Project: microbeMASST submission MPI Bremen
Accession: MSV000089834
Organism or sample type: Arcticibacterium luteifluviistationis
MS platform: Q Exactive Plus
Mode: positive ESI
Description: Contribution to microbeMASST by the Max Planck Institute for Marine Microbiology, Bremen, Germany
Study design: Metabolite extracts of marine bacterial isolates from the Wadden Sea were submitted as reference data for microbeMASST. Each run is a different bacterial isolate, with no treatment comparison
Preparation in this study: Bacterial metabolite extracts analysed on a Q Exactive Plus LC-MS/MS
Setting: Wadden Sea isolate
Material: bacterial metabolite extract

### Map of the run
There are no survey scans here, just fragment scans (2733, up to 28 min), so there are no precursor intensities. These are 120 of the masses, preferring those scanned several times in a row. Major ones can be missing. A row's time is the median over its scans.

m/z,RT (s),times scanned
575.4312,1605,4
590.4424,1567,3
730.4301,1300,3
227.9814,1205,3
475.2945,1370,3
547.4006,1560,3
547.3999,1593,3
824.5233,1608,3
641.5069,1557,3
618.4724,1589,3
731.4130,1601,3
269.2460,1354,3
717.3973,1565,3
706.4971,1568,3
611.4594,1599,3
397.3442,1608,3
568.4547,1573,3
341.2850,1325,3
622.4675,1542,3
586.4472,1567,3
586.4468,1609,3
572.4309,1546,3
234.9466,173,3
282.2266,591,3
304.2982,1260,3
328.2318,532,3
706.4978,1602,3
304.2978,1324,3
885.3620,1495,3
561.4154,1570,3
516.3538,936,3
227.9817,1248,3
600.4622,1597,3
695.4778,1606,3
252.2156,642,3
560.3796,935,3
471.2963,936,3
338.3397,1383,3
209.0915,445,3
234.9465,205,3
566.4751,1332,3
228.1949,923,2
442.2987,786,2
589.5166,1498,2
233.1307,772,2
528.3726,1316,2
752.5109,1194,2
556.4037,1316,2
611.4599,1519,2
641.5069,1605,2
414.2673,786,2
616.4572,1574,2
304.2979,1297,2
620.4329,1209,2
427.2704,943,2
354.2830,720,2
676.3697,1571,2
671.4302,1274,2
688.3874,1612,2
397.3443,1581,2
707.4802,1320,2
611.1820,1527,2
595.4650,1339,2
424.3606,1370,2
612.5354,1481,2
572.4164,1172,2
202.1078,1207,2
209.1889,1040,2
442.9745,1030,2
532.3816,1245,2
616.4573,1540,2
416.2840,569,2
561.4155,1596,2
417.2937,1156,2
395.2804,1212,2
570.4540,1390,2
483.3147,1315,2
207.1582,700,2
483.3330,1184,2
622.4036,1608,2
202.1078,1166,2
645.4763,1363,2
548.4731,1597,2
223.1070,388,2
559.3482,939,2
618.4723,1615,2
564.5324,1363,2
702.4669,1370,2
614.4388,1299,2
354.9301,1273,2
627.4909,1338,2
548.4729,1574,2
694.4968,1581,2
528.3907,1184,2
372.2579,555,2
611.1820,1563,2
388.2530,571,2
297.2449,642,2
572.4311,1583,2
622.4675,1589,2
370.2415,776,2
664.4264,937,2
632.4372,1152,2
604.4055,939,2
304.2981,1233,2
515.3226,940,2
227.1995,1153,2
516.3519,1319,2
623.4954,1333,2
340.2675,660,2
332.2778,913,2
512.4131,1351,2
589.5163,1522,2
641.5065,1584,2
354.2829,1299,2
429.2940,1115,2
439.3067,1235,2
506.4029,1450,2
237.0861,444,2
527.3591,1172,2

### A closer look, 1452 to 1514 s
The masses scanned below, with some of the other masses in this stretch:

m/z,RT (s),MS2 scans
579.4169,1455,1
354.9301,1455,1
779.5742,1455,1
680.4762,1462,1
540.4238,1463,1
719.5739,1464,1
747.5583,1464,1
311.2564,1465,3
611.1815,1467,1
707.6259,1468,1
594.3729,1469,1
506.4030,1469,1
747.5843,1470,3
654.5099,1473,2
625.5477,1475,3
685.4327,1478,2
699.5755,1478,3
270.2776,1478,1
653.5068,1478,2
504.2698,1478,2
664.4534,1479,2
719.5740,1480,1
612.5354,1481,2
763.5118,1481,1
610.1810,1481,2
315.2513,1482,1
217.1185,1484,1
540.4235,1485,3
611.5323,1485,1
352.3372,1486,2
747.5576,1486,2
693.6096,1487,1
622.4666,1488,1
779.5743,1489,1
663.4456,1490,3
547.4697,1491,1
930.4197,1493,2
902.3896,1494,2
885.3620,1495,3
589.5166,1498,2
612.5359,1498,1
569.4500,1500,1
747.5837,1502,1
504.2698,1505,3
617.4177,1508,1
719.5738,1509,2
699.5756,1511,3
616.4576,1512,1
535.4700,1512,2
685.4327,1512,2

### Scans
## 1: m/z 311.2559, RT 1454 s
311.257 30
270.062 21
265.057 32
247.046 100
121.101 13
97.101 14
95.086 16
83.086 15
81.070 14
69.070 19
Ion formula probably C19H35O3+. Some main peaks are unassigned, so the spectrum may be mixed.

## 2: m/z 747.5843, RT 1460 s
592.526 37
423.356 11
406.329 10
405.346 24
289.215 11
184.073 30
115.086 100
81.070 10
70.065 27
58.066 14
Ion formula probably C44H79N2O7+.
Peaks:
- 58.066 C3H8N+
- 70.065 C4H8N+
- 81.070 C6H9+
- 115.086 C5H11N2O+
- 289.215 C19H29O2+
- 405.346 C25H45N2O2+
- 406.329 C25H44NO3+
- 423.356 C25H47N2O3+

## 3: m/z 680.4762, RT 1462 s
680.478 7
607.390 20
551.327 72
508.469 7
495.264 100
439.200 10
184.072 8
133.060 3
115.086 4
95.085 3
Tentatively Tris(2,4-di-tert-butylphenyl)phosphate, CC(C)(C)c1ccc(OP(=O)(Oc2ccc(C(C)(C)C)cc2C(C)(C)C)Oc2ccc(C(C)(C)C)cc2C(C)(C)C)c(C(C)(C)C)c1 (C42H63O4P, [M+NH4]+). Class: Organic phosphoric acids and derivatives.
Peaks:
- 184.072 C5H15NO4P+
- 495.264 C30H40O4P+ (loss of C12H27N)
- 551.327 C34H48O4P+ (loss of C8H19N)
- 607.390 C38H56O4P+ (loss of C4H11N)
- 680.478 C42H67NO4P+ precursor
Structure candidates for C42H63O4P [M+NH4]+, most likely first:
- Tris(2,4-di-tert-butylphenyl)phosphate, CC(C)(C)c1ccc(OP(=O)(Oc2ccc(C(C)(C)C)cc2C(C)(C)C)Oc2ccc(C(C)(C)C)cc2C(C)(C)C)c(C(C)(C)C)c1 62%
- something else 38%

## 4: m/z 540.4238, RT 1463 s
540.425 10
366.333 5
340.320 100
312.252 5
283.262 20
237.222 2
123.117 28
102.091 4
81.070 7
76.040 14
C31H58NO6+; most likely C31H57NO6 as [M+H]+. No structure assigned. Class: Fatty Acyls.
Peaks:
- 76.040 C2H6NO2+
- 81.070 C6H9+
- 123.117 C9H15+
- 283.262 C18H35O2+
- 312.252 C18H34NO3+
- 340.320 C21H42NO2+
- 540.425 C31H58NO6+ precursor
Structure candidates for C31H57NO6 [M+H]+, most likely first:
- CCCCCCCCCCCCCCCC(=O)OCCN1C(C)(C)CC(OC(=O)CCC(=O)O)CC1(C)C (in silico) 22%
- something else 78%

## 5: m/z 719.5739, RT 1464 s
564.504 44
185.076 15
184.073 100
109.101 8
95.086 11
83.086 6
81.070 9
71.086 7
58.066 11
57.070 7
Small ions: 109.101 C8H13+, 95.086 C7H11+, 83.086 C6H11+, 81.070 C6H9+, 71.086 C5H11+, 58.066 C3H8N+, 57.070 C4H9+.

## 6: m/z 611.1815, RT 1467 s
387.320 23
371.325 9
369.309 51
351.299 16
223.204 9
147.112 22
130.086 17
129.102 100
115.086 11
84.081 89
Small ions: 147.112 C6H15N2O2+, 130.086 C6H12NO2+, 129.102 C6H13N2O+, 115.086 C5H11N2O+, 84.081 C5H10N+.

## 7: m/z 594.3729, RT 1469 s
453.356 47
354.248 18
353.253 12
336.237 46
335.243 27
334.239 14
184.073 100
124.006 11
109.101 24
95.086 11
Composition C29H57NO9P+; not identified further. Class: Glycerophospholipids.
Peaks:
- 95.086 C7H11+
- 109.101 C8H13+
- 184.073 C5H15NO4P+
- 335.243 C17H35O6+
- 336.237 C16H34NO6+
- 453.356 C27H49O5+ (loss of C2H8NO4P)

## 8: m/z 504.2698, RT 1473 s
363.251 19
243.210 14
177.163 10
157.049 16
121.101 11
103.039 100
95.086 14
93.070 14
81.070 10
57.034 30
Ion formula probably C24H43NO8P+. Class: Glycerophospholipids.
Peaks:
- 57.034 C3H5O+
- 81.070 C6H9+
- 93.070 C7H9+
- 95.086 C7H11+
- 103.039 C4H7O3+
- 121.101 C9H13+
- 157.049 C7H9O4+
- 177.163 C13H21+
- 243.210 C18H27+
- 363.251 C22H35O4+ (loss of C2H8NO4P)

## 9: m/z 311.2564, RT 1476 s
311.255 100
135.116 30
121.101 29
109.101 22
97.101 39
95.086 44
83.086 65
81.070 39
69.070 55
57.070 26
MG 16:1, C19H36O4, [M+H-H2O]+ (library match). Double-bond position and branching are not determined. (monoacylglycerol).
Peaks:
- 57.070 C4H9+
- 69.070 C5H9+
- 81.070 C6H9+
- 83.086 C6H11+
- 95.086 C7H11+
- 97.101 C7H13+
- 109.101 C8H13+
- 121.101 C9H13+ (loss of C10H22O3)
- 135.116 C10H15+ (loss of C9H20O3)
- 311.255 C19H35O3+ precursor

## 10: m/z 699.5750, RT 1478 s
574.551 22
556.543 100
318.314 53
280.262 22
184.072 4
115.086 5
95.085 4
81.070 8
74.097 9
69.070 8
Small ions: 81.070 C6H9+, 74.097 C4H12N+, 69.070 C5H9+.

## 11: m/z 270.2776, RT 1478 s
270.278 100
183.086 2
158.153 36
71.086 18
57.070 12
Composition C17H36NO+; not identified further. Possibly formed in the source.
Peaks:
- 57.070 C4H9+
- 71.086 C5H11+ (loss of C12H25NO)
- 158.153 C9H20NO+ (loss of C8H16)
- 270.278 C17H36NO+ precursor

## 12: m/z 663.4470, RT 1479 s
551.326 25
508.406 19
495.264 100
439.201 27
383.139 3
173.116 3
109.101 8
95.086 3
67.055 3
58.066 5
[M+H]+ of C42H63O4P, probably Tris(2,4-di-tert-butylphenyl)phosphate, CC(C)(C)c1ccc(OP(=O)(Oc2ccc(C(C)(C)C)cc2C(C)(C)C)Oc2ccc(C(C)(C)C)cc2C(C)(C)C)c(C(C)(C)C)c1. Class: Organic phosphoric acids and derivatives.
Peaks:
- 109.101 C8H13+
- 439.201 C26H32O4P+
- 495.264 C30H40O4P+ (loss of C12H24)
- 508.406 C38H52+•
- 551.326 C34H48O4P+ (loss of C8H16)
Structure candidates for C42H63O4P [M+H]+, most likely first:
- Tris(2,4-di-tert-butylphenyl)phosphate, CC(C)(C)c1ccc(OP(=O)(Oc2ccc(C(C)(C)C)cc2C(C)(C)C)Oc2ccc(C(C)(C)C)cc2C(C)(C)C)c(C(C)(C)C)c1 76%
- tris(3,5-ditert-butylphenyl) phosphate, CC(C)(C)c1cc(OP(=O)(Oc2cc(C(C)(C)C)cc(C(C)(C)C)c2)Oc2cc(C(C)(C)C)cc(C(C)(C)C)c2)cc(C(C)(C)C)c1 4%
- something else 20%

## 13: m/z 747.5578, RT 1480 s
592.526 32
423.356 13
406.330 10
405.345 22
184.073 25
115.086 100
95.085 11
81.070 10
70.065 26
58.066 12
Small ions: 115.086 C5H11N2O+, 95.085 C7H11+, 81.070 C6H9+, 70.065 C4H8N+, 58.066 C3H8N+.

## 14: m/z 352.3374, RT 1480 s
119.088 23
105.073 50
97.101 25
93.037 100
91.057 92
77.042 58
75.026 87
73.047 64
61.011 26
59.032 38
Small ions: 97.101 C7H13+.

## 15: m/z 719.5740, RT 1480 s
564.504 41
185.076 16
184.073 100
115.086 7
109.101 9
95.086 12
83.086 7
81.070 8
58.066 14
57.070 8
Likely the lipid PC O-32:1 (C40H80NO7P, [M+H]+). What was isolated is the M+1 isotope of that ion.

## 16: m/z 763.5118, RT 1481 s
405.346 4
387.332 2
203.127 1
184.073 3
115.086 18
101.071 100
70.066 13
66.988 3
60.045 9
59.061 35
Small ions: 115.086 C5H11N2O+, 101.071 C4H9N2O+, 70.066 C4H8N+, 60.045 C2H6NO+, 59.061 C2H7N2+.

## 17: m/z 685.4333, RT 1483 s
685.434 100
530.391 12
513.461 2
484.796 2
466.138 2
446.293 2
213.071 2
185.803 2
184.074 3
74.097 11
Composition C42H63NaO4P+; not identified further. This ion alone may not settle the call.

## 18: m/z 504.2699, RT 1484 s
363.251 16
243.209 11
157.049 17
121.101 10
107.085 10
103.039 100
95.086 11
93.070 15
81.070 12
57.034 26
Ion formula probably C24H43NO8P+. Class: Glycerophospholipids.
Peaks:
- 57.034 C3H5O+
- 81.070 C6H9+
- 93.070 C7H9+
- 95.086 C7H11+
- 103.039 C4H7O3+
- 107.085 C8H11+
- 121.101 C9H13+
- 157.049 C7H9O4+
- 243.209 C18H27+

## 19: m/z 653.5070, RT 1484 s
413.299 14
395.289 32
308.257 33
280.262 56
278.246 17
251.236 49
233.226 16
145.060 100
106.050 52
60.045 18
Tentatively CCCCCC=CCCCCCCCC(=O)OC(CCCCCCCC)CCCCCCCC(=O)NCC(=O)NC(CO)C(=O)O or a related isomer (C37H68N2O7, [M+H]+). Class: Carboxylic acids and derivatives.
Peaks:
- 60.045 C2H6NO+
- 106.050 C3H8NO3+
- 145.060 C5H9N2O3+
- 233.226 C17H29+
- 251.236 C17H31O+
- 280.262 C18H34NO+
- 308.257 C19H34NO2+
- 395.289 C22H39N2O4+
- 413.299 C22H41N2O5+

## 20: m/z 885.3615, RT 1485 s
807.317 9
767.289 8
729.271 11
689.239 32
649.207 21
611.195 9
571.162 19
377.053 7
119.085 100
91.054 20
Tentatively CC(C)(c1ccccc1)c1ccc(OP2(=O)OCC3(CO2)COP(=O)(Oc2ccc(C(C)(C)c4ccccc4)cc2C(C)(C)c2ccccc2)OC3)c(C(C)(C)c2ccccc2)c1 (C53H58O8P2, [M+H]+).
Peaks:
- 91.054 C7H7+
- 119.085 C9H11+
- 377.053 C14H19O8P2+
- 571.162 C29H33O8P2+
- 729.271 C41H47O8P2+ (loss of C12H12)
- 807.317 C47H53O8P2+ (loss of C6H6)
Structure candidates for C53H58O8P2 [M+H]+, most likely first:
- CC(C)(c1ccccc1)c1ccc(OP2(=O)OCC3(CO2)COP(=O)(Oc2ccc(C(C)(C)c4ccccc4)cc2C(C)(C)c2ccccc2)OC3)c(C(C)(C)c2ccccc2)c1 57%
- something else 43%

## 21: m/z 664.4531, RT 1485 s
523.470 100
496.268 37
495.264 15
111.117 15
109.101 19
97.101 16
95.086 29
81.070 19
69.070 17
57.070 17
Ion formula probably C42H64O4P+. What was isolated is the M+1 isotope of that ion.

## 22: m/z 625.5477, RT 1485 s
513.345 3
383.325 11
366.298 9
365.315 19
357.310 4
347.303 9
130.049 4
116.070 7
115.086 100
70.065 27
C37H73N2O5+; most likely C37H72N2O5 as [M+H]+. No structure assigned. Class: Carboxylic acids and derivatives.
Peaks:
- 70.065 C4H8N+
- 115.086 C5H11N2O+
- 116.070 C5H10NO2+
- 357.310 C20H41N2O3+
- 365.315 C22H41N2O2+
- 366.298 C22H40NO3+
- 383.325 C22H43N2O3+
Structure candidates for C37H72N2O5 [M+H]+, most likely first:
- Ornithine-containing lipid, CC(C)CCCCCCCCCCCC(=O)OC(CCCCCCCCCCCC(C)C)CC(=O)NC(CCCN)C(=O)O 15%
- CCCCCCCCCCCCCCC(CC(=O)NC(CCCN)C(=O)O)OC(=O)CCCCCCCCCCCC(C)C (in silico) 6%
- CCCCCCCCCCCCCCC(=O)OC(CCCCCCCCCCCCCC)CC(=O)NC(CCCN)C(=O)O (in silico) 3%
- something else 76%

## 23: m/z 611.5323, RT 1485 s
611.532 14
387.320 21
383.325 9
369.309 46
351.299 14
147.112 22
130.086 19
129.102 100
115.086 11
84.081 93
Tentatively 5-amino-2-(9-undecanoyloxyicosanoylamino)pentanoic acid, CCCCCCCCCCCC(CCCCCCCC(=O)NC(CCCN)C(=O)O)OC(=O)CCCCCCCCCC or a related isomer (C36H70N2O5, [M+H]+). Class: Carboxylic acids and derivatives.
Peaks:
- 84.081 C5H10N+
- 115.086 C5H11N2O+
- 129.102 C6H13N2O+
- 130.086 C6H12NO2+
- 147.112 C6H15N2O2+
- 351.299 C21H39N2O2+
- 369.309 C21H41N2O3+
- 383.325 C22H43N2O3+
- 387.320 C21H43N2O4+
- 611.532 C36H71N2O5+ precursor

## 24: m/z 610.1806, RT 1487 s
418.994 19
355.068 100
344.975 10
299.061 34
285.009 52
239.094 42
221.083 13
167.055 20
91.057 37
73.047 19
Reads as siloxane background ion.

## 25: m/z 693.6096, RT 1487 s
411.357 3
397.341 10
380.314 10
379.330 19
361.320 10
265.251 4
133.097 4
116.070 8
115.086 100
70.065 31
C42H81N2O5+; most likely C42H80N2O5 as [M+H]+. No structure assigned. Class: Carboxylic acids and derivatives.
Peaks:
- 70.065 C4H8N+
- 115.086 C5H11N2O+
- 116.070 C5H10NO2+
- 361.320 C23H41N2O+
- 379.330 C23H43N2O2+
- 380.314 C23H42NO3+
- 397.341 C23H45N2O3+
Structure candidates for C42H80N2O5 [M+H]+, most likely first:
- CCCCCCCCCCCCCCCC(CC(=O)NC(CCCN)C(=O)O)OC(=O)CCCCCCCCCC1CC1CCCCCC 24%
- CCCCCCCCCC=CCCCCCCCC(=O)OC(CCCCCCCCC)CCCCCCCC(=O)NC(CCCN)C(=O)O 3%
- CCCCCCCCC=CCCCCCCCCC(=O)OC(CCCCCCCCCCCCCCC)CC(=O)NC(CCCN)C(=O)O (in silico) 3%
- something else 70%

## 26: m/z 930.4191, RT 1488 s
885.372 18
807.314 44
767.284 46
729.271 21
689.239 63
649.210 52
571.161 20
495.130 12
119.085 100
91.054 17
Small ions: 119.085 C9H11+, 91.054 C7H7+.

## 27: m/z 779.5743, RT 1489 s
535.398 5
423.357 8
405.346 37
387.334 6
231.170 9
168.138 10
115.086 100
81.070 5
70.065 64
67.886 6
Small ions: 168.138 C10H18NO+, 115.086 C5H11N2O+, 81.070 C6H9+, 70.065 C4H8N+.

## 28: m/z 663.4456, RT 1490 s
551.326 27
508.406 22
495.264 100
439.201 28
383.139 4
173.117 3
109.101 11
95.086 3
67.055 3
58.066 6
Small ions: 109.101 C8H13+, 58.066 C3H8N+.

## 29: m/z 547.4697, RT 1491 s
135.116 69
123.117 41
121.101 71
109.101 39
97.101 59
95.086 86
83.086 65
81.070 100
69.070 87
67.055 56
Ion formula probably C35H63O4+.
Peaks:
- 67.055 C5H7+
- 69.070 C5H9+
- 81.070 C6H9+
- 83.086 C6H11+
- 95.086 C7H11+
- 97.101 C7H13+
- 109.101 C8H13+
- 121.101 C9H13+
- 123.117 C9H15+
- 135.116 C10H15+

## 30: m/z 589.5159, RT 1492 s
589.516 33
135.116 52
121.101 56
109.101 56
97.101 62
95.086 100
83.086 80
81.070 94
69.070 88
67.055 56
Composition C38H69O4+; not identified further. Class: Glycerolipids.
Peaks:
- 67.055 C5H7+
- 69.070 C5H9+
- 81.070 C6H9+
- 83.086 C6H11+
- 95.086 C7H11+
- 97.101 C7H13+
- 109.101 C8H13+
- 121.101 C9H13+
- 135.116 C10H15+
- 589.516 C38H69O4+ precursor

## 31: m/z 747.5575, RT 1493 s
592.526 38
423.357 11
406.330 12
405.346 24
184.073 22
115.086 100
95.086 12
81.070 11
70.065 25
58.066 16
Ion formula probably C40H80N2O8P+. This ion alone may not settle the call.
Peaks:
- 58.066 C3H8N+
- 70.065 C4H8N+
- 81.070 C6H9+
- 95.086 C7H11+
- 115.086 C5H11N2O+
- 184.073 C5H15NO4P+
- 405.346 C25H45N2O2+
- 406.330 C25H44NO3+
- 423.357 C25H47N2O3+

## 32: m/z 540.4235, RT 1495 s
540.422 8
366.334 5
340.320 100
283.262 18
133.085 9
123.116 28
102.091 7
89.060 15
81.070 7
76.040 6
Composition C31H58NO6+; not identified further. Class: Fatty Acyls.
Peaks:
- 76.040 C2H6NO2+
- 81.070 C6H9+
- 102.091 C5H12NO+
- 123.116 C9H15+
- 283.262 C18H35O2+
- 340.320 C21H42NO2+
- 540.422 C31H58NO6+ precursor

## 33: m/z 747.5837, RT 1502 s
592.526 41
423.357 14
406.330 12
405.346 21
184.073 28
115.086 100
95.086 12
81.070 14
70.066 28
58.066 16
Ion formula probably C44H79N2O7+.
Peaks:
- 58.066 C3H8N+
- 70.066 C4H8N+
- 81.070 C6H9+
- 95.086 C7H11+
- 115.086 C5H11N2O+
- 405.346 C25H45N2O2+
- 406.330 C25H44NO3+
- 423.357 C25H47N2O3+

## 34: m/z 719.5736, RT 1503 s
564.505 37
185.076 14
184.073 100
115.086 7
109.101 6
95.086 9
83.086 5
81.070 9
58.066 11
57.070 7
Small ions: 115.086 C5H11N2O+, 109.101 C8H13+, 95.086 C7H11+, 83.086 C6H11+, 81.070 C6H9+, 58.066 C3H8N+.

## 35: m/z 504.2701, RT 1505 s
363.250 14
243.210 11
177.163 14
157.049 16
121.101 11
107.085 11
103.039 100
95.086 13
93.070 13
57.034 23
Ion formula probably C24H43NO8P+. Class: Glycerophospholipids.
Peaks:
- 57.034 C3H5O+
- 93.070 C7H9+
- 95.086 C7H11+
- 103.039 C4H7O3+
- 107.085 C8H11+
- 121.101 C9H13+
- 157.049 C7H9O4+
- 177.163 C13H21+
- 243.210 C18H27+

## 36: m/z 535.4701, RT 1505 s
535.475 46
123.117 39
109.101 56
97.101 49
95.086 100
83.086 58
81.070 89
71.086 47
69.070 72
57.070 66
C34H63O4+; most likely C34H64O5 as [M+H-H2O]+. No structure assigned. Class: Glycerolipids.
Peaks:
- 57.070 C4H9+
- 69.070 C5H9+
- 71.086 C5H11+
- 81.070 C6H9+
- 83.086 C6H11+
- 95.086 C7H11+
- 97.101 C7H13+
- 109.101 C8H13+
- 123.117 C9H15+
- 535.475 C34H63O4+ precursor

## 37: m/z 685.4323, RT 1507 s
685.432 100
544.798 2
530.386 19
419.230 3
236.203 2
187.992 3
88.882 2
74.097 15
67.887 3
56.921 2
Composition C42H63NaO4P+; not identified further. This ion alone may not settle the call.

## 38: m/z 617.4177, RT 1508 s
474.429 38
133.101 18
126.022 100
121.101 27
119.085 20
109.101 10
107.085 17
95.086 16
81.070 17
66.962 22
Ion formula probably C40H57O5+. This spectrum alone may not be enough to confirm it. Some main peaks are unassigned, so the spectrum may be mixed.

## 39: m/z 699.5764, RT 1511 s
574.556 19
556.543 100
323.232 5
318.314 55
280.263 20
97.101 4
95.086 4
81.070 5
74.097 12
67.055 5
Small ions: 74.097 C4H12N+. Ranked ion formulas (unconfirmed): C40H80N2O5P+, score 0.19.

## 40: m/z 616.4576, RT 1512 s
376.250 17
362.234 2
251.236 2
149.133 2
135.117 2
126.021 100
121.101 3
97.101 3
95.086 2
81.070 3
Ranked ion formulas (unconfirmed): C34H66NO6S+, score 0.82. If C34H66NO6S+: assigned ions: 376.250 C19H38NO4S+, 126.021 C2H8NO3S+.

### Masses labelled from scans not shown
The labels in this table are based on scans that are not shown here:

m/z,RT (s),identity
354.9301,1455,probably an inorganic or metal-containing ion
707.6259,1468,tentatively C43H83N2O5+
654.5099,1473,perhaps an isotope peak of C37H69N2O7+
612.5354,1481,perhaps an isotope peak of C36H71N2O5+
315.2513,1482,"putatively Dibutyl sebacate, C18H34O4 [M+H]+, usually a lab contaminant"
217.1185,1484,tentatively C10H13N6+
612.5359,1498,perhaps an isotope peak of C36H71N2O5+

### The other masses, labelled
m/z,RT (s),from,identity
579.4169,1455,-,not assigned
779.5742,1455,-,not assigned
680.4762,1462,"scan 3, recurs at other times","tentatively Tris(2,4-di-tert-butylphenyl)phosphate, C42H63O4P [M+NH4]+, usually a lab contaminant (perhaps background, or a peak's tail)"
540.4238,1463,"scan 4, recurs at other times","probably C31H57NO6 [M+H]+ (perhaps background, or a peak's tail)"
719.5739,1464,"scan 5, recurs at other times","not assigned (perhaps background, or a peak's tail)"
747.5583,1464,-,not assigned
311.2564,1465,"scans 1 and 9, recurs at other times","putatively MG 16:1, C19H36O4 [M+H-H2O]+ (perhaps background, or a peak's tail)"
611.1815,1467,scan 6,not assigned
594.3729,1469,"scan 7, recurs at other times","C29H57NO9P+ (perhaps background, or a peak's tail)"
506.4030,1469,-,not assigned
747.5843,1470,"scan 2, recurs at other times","tentatively C44H79N2O7+ (perhaps background, or a peak's tail)"
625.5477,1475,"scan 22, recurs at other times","probably C37H72N2O5 [M+H]+ (perhaps background, or a peak's tail)"
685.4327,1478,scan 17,probably C42H63NaO4P+
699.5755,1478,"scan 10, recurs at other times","not assigned (perhaps background, or a peak's tail)"
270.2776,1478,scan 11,C17H36NO+
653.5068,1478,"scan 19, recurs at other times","tentatively CCCCCC=CCCCCCCCC(=O)OC(CCCCCCCC)CCCCCCCC(=O)NCC(=O)NC(CO)C(=O)O or an isomer, C37H68N2O7 [M+H]+ (perhaps background, or a peak's tail)"
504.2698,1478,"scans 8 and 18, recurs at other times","tentatively C24H43NO8P+ (perhaps background, or a peak's tail)"
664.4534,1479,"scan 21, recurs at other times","perhaps an isotope peak of C42H64O4P+ (perhaps background, or a peak's tail)"
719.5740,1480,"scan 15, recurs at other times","perhaps an isotope peak of C40H81NO7P+ (perhaps background, or a peak's tail)"
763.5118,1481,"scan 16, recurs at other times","not assigned (perhaps background, or a peak's tail)"
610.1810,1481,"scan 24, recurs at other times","probably a siloxane background ion (perhaps background, or a peak's tail)"
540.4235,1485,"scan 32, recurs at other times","C31H58NO6+ (perhaps background, or a peak's tail)"
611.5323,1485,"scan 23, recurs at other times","tentatively 5-amino-2-(9-undecanoyloxyicosanoylamino)pentanoic acid or an isomer, C36H70N2O5 [M+H]+ (perhaps background, or a peak's tail)"
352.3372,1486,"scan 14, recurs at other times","not assigned (perhaps background, or a peak's tail)"
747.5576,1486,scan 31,tentatively C40H80N2O8P+
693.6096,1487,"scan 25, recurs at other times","probably C42H80N2O5 [M+H]+ (perhaps background, or a peak's tail)"
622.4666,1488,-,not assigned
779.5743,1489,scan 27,not assigned
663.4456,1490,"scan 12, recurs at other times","likely Tris(2,4-di-tert-butylphenyl)phosphate, C42H63O4P [M+H]+, usually a lab contaminant (perhaps background, or a peak's tail)"
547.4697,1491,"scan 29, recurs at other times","tentatively C35H63O4+ (perhaps background, or a peak's tail)"
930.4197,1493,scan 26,not assigned
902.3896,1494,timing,"probably [M+NH4]+ of the molecule that gives 885.3620 (C53H58O8P2), usually a lab contaminant"
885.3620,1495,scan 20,"tentatively CC(C)(c1ccccc1)c1ccc(OP2(=O)OCC3(CO2)COP(=O)(Oc2ccc(C(C)(C)c4ccccc4)cc2C(C)(C)c2ccccc2)OC3)c(C(C)(C)c2ccccc2)c1, C53H58O8P2 [M+H]+, usually a lab contaminant"
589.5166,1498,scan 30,C38H69O4+
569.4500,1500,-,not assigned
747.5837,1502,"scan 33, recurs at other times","tentatively C44H79N2O7+ (perhaps background, or a peak's tail)"
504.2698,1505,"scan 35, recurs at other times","tentatively C24H43NO8P+ (perhaps background, or a peak's tail)"
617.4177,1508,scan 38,tentatively C40H57O5+ (the spectrum may be mixed)
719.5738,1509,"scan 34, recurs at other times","not assigned (perhaps background, or a peak's tail)"
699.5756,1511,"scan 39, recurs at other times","not assigned (perhaps background, or a peak's tail)"
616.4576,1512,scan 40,not assigned
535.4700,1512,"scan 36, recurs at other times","probably C34H64O5 [M+H-H2O]+ (perhaps background, or a peak's tail)"
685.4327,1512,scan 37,probably C42H63NaO4P+

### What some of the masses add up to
- At 1495 s, 2 masses probably come from one molecule, tentatively CC(C)(c1ccccc1)c1ccc(OP2(=O)OCC3(CO2)COP(=O)(Oc2ccc(C(C)(C)c4ccccc4)cc2C(C)(C)c2ccccc2)OC3)c(C(C)(C)c2ccccc2)c1 (C53H58O8P2), usually a lab contaminant: 885.3620 [M+H]+ and 902.3896 [M+NH4]+.